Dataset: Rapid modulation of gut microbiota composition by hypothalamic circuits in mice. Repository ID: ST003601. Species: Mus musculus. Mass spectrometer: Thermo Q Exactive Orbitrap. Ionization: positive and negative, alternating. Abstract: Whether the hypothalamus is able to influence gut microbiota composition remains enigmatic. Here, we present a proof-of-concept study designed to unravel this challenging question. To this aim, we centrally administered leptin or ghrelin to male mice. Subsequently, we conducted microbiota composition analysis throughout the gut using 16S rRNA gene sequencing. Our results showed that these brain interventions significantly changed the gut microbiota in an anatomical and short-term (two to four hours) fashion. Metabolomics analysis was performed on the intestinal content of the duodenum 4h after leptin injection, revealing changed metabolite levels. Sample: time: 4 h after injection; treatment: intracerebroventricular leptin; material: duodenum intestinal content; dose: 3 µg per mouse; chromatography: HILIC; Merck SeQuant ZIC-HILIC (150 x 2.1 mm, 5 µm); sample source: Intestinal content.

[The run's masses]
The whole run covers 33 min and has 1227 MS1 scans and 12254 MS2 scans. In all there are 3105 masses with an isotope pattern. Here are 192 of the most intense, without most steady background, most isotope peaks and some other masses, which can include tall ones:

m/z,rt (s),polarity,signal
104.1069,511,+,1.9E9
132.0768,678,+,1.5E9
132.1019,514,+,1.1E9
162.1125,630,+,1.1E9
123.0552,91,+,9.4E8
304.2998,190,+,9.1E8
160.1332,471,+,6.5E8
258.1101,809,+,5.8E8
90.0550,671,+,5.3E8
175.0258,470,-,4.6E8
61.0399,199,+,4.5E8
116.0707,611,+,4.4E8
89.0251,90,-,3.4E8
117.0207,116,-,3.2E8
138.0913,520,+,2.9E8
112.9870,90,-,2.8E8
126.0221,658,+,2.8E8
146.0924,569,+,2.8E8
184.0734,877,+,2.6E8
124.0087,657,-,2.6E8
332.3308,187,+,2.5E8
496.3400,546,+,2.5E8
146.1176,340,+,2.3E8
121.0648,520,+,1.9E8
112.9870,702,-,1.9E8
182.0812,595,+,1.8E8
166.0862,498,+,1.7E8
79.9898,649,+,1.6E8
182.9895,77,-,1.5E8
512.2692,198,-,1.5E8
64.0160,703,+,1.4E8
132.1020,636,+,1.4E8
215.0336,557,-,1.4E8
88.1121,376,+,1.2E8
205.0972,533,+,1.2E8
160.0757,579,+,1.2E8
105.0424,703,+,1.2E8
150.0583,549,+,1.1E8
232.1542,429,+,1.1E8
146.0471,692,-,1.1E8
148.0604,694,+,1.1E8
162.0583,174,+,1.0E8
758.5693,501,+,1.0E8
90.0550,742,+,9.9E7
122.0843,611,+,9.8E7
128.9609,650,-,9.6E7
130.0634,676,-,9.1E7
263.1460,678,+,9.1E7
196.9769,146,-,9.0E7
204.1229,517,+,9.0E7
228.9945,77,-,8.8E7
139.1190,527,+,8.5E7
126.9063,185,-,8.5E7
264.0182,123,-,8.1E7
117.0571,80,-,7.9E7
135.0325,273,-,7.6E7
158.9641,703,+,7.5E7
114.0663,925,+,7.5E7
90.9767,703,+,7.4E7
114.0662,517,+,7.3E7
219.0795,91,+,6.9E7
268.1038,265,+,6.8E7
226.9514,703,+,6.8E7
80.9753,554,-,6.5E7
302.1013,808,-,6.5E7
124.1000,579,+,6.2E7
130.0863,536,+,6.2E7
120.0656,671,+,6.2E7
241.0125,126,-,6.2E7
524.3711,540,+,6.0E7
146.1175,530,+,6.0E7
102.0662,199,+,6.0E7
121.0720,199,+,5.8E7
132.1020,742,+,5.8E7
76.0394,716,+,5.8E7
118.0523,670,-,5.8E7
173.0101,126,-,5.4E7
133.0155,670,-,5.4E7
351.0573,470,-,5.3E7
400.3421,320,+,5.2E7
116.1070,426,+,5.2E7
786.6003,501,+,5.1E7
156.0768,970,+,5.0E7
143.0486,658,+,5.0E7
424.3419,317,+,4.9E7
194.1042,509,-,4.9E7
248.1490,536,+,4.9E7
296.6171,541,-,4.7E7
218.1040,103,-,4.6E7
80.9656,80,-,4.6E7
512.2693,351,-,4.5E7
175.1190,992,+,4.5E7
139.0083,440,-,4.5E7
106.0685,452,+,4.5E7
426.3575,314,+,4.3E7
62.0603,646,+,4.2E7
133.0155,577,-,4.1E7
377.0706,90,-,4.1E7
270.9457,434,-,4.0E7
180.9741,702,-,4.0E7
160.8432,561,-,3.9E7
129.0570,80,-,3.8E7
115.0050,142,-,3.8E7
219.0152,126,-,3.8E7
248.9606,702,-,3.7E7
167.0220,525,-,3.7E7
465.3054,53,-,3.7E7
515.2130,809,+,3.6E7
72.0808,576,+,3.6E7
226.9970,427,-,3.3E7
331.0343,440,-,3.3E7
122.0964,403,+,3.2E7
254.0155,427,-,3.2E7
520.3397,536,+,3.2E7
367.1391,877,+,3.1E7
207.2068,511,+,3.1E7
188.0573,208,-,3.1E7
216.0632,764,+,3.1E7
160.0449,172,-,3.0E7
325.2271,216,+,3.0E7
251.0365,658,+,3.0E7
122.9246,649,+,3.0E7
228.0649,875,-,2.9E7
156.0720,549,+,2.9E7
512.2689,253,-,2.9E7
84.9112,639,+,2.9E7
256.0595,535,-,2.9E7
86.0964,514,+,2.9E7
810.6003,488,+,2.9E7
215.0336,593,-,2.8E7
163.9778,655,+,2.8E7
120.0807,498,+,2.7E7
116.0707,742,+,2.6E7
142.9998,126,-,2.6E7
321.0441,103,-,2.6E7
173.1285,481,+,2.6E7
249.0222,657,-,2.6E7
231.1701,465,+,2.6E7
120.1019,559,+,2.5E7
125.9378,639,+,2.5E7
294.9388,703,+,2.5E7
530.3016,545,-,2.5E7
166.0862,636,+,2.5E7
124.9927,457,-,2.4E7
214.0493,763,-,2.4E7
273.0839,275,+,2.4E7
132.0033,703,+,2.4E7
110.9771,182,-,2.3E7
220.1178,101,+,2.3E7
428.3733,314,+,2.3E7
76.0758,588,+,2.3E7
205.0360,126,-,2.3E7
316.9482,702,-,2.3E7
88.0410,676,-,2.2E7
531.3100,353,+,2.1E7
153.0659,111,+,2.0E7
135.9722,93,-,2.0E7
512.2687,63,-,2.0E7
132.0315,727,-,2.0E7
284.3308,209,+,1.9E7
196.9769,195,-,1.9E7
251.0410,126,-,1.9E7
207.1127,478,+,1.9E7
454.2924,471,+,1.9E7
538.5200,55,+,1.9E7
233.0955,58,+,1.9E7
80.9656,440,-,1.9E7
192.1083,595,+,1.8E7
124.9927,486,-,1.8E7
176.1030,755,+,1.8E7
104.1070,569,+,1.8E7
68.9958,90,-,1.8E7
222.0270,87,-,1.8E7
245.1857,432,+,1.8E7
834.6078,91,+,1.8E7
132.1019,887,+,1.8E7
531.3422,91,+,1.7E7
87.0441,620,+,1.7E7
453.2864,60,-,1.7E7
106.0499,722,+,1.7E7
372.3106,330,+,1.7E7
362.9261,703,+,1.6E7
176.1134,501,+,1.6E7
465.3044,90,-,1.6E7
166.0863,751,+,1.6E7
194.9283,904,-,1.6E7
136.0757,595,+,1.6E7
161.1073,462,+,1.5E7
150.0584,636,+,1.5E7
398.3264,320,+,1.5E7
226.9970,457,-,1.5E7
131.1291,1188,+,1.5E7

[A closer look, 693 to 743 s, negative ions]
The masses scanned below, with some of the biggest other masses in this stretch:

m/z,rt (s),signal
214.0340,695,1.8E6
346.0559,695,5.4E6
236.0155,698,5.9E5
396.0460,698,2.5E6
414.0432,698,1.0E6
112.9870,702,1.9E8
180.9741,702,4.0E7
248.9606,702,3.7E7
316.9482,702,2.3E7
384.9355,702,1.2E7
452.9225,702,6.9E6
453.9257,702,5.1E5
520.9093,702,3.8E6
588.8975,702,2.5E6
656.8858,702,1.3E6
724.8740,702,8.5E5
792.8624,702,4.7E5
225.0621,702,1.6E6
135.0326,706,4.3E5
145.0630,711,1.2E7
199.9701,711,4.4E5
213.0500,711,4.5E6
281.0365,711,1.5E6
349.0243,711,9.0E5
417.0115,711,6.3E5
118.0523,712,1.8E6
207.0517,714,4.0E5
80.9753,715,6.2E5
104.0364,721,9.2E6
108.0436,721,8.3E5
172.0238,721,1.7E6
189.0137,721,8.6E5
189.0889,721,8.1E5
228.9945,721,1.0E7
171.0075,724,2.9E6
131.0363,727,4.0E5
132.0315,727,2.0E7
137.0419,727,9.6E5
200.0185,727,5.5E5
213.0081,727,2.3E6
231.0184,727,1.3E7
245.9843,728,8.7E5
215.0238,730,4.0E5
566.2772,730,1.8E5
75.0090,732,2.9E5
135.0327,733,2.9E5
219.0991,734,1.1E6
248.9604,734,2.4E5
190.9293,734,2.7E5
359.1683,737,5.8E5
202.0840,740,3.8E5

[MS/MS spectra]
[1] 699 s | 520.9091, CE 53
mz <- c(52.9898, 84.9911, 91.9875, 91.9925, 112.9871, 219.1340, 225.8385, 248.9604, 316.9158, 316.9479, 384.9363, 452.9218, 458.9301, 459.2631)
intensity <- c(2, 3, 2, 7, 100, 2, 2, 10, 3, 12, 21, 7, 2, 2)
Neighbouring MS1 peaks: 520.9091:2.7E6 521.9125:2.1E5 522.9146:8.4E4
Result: Reads as inorganic or metal-containing ion.

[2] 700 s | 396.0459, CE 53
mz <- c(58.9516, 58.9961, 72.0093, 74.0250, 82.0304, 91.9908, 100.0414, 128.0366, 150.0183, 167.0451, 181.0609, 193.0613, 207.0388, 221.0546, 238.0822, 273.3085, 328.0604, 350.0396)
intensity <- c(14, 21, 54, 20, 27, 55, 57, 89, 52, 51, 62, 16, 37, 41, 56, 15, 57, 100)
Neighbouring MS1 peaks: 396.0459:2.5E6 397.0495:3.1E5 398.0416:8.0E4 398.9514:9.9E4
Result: Probably not a sample metabolite as such: magnesium adduct ion, MgC14H15N3O7Cl-.

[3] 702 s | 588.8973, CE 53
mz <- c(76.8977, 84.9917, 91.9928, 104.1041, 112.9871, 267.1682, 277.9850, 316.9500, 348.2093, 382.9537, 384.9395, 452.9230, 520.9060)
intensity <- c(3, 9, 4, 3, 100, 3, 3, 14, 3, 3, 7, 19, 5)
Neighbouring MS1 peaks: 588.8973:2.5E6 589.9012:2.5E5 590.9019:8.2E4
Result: Reads as inorganic or metal-containing ion.

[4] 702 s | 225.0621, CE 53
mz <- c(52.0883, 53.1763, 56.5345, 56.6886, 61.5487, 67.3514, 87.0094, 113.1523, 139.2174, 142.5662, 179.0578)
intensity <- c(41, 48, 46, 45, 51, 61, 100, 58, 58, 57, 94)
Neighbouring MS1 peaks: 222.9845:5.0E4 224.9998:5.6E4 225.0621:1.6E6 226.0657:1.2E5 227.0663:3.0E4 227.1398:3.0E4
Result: Best ion formula, uncertain: C7H13O8-. Some main peaks are unassigned, so the spectrum may be mixed.

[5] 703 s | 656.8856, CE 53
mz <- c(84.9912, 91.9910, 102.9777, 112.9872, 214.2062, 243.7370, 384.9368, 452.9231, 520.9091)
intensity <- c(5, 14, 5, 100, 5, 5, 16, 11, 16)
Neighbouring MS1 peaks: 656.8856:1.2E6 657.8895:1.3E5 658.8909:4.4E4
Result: Reads as inorganic or metal-containing ion.

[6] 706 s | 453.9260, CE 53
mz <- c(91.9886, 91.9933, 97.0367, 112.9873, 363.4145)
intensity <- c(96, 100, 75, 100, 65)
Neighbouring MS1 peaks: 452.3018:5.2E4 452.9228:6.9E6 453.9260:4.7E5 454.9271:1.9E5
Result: Reads as inorganic or metal-containing ion. A better scan would help confirm this.

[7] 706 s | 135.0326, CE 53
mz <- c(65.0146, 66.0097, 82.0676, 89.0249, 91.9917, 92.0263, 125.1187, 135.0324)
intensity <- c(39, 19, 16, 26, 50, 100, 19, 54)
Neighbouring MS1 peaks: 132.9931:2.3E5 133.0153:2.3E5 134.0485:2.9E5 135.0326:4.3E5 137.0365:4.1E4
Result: Mass differences fit HNCO to 92.0263. Formula: undetermined. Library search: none.

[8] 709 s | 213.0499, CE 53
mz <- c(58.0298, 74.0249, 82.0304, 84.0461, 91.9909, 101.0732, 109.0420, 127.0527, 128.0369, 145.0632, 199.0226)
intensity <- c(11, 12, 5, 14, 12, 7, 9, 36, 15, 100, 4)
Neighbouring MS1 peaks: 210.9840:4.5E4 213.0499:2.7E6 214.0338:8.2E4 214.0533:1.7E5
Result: Low-mass fragments fit 74.0249 C2H4NO2-, 58.0298 C2H4NO-. Formula: undetermined. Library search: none.

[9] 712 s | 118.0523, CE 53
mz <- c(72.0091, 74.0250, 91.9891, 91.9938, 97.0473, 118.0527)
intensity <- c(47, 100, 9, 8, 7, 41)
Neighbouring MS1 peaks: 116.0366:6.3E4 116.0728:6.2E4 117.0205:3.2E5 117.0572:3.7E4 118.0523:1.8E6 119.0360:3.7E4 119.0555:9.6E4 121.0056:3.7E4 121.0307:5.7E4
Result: Low-mass fragments fit 74.0250 C2H4NO2-, 72.0091 C2H2NO2-. Commonly read as 74.0250 (glycinate), though other structures fit. Formula: undetermined. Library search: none.

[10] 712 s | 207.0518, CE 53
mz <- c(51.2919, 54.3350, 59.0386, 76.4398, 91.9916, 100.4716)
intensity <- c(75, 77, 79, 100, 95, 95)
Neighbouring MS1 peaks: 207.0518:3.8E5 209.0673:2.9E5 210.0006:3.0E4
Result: Best ion formula, uncertain: C7H11O7-. A better scan would help confirm this. Some main peaks are unassigned, so the spectrum may be mixed.

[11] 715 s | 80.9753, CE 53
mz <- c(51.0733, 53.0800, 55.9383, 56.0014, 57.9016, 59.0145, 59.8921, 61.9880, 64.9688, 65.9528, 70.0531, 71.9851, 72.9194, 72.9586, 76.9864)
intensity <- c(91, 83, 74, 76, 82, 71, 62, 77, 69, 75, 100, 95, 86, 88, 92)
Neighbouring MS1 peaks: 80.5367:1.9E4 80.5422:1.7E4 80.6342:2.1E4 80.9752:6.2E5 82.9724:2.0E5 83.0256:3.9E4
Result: Reads as inorganic or metal-containing ion.

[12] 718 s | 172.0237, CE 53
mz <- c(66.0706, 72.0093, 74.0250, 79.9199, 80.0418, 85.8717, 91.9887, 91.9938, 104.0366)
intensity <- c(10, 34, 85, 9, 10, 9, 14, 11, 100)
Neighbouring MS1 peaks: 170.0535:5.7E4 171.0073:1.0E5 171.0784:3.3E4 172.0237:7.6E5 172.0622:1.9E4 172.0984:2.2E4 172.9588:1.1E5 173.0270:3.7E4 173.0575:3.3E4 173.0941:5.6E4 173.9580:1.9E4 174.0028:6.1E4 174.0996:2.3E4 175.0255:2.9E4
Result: Low-mass fragments fit 74.0250 C2H4NO2-, 72.0093 C2H2NO2-. Commonly read as 74.0250 (glycinate), though other structures fit. Formula: undetermined. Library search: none.

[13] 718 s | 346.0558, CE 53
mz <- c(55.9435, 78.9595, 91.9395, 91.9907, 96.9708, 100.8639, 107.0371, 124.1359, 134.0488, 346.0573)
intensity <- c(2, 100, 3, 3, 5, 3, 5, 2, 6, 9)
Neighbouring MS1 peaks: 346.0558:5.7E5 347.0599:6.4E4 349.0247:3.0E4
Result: Likely adenosine 5'-monophosphate, Nc1ncnc2c1ncn2C1OC(COP(=O)(O)O)C(O)C1O (C10H14N5O7P, [M-H]-). Class: Purine nucleotides.
Candidates for C10H14N5O7P [M-H]-, with the chance of each:
adenosine 5'-monophosphate, Nc1ncnc2c1ncn2C1OC(COP(=O)(O)O)C(O)C1O: 83%
not listed: 17%
Peak formulas, by exact mass:
346.0573 = C10H13N5O7P- precursor
78.9595 = O3P- metaphosphate

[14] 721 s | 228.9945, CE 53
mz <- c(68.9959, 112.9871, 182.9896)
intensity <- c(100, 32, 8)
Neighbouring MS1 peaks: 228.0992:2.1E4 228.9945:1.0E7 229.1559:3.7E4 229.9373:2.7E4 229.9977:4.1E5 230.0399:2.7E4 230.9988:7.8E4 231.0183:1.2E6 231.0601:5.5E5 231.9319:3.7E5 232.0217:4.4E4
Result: Best ion formula, uncertain: C4H3F6O4-.
Peak formulas, by exact mass:
182.9896 = C3HF6O2- (loss of CH2O2)
68.9959 = CF3-

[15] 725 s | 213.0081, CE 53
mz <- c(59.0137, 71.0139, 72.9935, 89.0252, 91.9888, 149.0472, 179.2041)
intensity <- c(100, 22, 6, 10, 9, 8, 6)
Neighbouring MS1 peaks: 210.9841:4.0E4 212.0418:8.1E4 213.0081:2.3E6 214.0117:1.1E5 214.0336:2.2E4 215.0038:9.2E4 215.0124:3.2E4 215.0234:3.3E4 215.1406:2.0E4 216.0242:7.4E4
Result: Low-mass fragments fit 149.0472 C6H5N4O-, 72.9935 C2HO3-, 71.0139 C3H3O2-, 59.0137 C2H3O2-. Formula: undetermined. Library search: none.

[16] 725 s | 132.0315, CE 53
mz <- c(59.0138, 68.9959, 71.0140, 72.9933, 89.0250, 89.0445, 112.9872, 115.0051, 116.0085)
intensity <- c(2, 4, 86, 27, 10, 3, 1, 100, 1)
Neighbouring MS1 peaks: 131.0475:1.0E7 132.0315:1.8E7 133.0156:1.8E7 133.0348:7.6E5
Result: Composition C4H6NO4-; not identified further.
Peak formulas, by exact mass:
89.0250 = C3H5O3- (loss of HNCO)
72.9933 = C2HO3- (loss of C2H5NO)
71.0140 = C3H3O2- (loss of CH3NO2)

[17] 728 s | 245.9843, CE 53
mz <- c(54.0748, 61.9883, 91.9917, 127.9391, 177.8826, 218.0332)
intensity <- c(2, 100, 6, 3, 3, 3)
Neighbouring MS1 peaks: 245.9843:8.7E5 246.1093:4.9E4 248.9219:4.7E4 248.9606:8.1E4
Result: Tentative formulas, best first: C4H9NO7PS- 0.12. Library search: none.

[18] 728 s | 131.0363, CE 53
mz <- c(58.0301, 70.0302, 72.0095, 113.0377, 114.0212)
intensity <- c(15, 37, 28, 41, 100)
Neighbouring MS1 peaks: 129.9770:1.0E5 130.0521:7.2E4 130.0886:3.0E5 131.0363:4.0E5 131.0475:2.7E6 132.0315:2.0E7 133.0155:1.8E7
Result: Low-mass fragments fit 70.0302 C3H4NO-. Formula: undetermined. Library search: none. The spectrum may be mixed.

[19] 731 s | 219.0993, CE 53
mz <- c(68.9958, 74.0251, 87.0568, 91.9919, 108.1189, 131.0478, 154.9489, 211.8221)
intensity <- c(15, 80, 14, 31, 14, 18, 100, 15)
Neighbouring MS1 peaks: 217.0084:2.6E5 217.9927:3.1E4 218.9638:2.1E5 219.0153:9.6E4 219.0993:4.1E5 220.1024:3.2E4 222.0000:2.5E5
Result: Best ion formula, uncertain: C8H15N2O5-. Some main peaks are unassigned, so the spectrum may be mixed.

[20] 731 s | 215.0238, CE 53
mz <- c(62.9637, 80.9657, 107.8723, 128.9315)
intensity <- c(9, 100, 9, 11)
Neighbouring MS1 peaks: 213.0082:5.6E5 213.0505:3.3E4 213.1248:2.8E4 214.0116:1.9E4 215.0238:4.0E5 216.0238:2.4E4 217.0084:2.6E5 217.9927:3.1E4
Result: Reads as inorganic or metal-containing ion.

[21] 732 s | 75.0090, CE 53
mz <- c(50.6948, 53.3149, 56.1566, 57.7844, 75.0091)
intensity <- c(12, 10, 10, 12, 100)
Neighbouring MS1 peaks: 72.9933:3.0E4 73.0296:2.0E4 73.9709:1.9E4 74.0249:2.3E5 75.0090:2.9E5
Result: Composition C2H3O3-; not identified further. Possibly formed in the source.

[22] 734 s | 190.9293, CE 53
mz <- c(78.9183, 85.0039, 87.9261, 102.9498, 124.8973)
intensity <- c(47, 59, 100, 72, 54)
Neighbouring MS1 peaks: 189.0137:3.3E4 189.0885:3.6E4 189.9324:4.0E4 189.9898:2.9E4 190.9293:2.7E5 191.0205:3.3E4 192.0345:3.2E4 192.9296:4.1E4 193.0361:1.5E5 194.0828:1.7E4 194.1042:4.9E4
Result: Reads as inorganic or metal-containing ion.

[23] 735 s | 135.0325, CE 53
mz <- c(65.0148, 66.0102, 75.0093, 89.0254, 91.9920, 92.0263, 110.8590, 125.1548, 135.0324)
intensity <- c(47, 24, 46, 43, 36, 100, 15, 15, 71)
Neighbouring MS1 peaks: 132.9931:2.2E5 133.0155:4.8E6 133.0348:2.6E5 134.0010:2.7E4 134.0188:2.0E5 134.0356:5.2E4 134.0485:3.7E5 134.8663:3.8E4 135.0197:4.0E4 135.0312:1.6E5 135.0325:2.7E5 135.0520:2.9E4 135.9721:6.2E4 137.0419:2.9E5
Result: Mass differences fit HNCO to 92.0263. Formula: undetermined. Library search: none. The spectrum may be mixed.

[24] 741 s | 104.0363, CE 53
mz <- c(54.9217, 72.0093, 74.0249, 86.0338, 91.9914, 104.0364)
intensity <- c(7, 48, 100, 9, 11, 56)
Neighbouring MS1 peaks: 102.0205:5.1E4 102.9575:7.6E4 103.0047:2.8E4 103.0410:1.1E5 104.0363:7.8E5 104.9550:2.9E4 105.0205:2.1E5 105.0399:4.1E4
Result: Mass differences fit CH2O to 74.0249, CH4O to 72.0093. Low-mass fragments fit 74.0249 C2H4NO2-, 72.0093 C2H2NO2-. Commonly read as 74.0249 (glycinate), though other structures fit. Formula: undetermined. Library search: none.

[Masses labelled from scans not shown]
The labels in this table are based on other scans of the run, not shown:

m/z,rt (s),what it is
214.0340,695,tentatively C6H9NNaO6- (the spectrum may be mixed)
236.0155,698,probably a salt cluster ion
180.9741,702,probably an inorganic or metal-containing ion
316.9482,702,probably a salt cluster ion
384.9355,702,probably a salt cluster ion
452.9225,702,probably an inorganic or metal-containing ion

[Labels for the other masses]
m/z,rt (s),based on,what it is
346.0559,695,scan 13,"likely adenosine 5'-monophosphate, C10H14N5O7P [M-H]-"
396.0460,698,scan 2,probably a magnesium adduct ion
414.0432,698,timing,probably [M-H+HCOONa]- of the molecule that gives 346.0559 (likely adenosine 5'-monophosphate)
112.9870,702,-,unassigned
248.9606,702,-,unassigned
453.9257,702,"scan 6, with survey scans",probably an isotope peak of 452.9225
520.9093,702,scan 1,probably an inorganic or metal-containing ion
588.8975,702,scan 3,probably an inorganic or metal-containing ion
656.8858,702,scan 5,probably an inorganic or metal-containing ion
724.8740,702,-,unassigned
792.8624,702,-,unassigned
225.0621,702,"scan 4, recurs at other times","tentatively C7H13O8- (the spectrum may be mixed) (perhaps background, or a peak's tail)"
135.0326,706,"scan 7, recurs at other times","unassigned (perhaps background, or a peak's tail)"
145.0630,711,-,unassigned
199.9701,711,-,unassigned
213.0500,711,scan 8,unassigned
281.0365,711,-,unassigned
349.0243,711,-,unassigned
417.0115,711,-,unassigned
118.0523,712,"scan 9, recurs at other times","unassigned (perhaps background, or a peak's tail)"
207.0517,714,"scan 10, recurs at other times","tentatively C7H11O7- (the spectrum may be mixed) (perhaps background, or a peak's tail)"
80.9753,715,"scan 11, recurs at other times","probably an inorganic or metal-containing ion (perhaps background, or a peak's tail)"
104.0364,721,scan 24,unassigned
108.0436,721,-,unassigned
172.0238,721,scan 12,unassigned
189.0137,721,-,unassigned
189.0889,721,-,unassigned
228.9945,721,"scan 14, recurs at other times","tentatively C4H3F6O4- (perhaps background, or a peak's tail)"
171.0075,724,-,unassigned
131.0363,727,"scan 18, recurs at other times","unassigned (perhaps background, or a peak's tail)"
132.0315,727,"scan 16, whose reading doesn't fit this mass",unassigned
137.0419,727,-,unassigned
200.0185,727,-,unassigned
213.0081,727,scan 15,unassigned
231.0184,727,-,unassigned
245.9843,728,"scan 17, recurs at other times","unassigned (perhaps background, or a peak's tail)"
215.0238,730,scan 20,probably an inorganic or metal-containing ion
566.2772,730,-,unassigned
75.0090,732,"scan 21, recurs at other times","probably C2H3O3- (perhaps background, or a peak's tail)"
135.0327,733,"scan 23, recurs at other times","unassigned (perhaps background, or a peak's tail)"
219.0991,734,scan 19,tentatively C8H15N2O5- (the spectrum may be mixed)
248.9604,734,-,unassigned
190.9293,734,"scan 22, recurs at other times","probably an inorganic or metal-containing ion (perhaps background, or a peak's tail)"
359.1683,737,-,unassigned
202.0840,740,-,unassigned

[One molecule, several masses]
- At 695 s, 2 masses probably come from one molecule, likely adenosine 5'-monophosphate (C10H14N5O7P): 346.0559 [M-H]- and 414.0432 [M-H+HCOONa]-.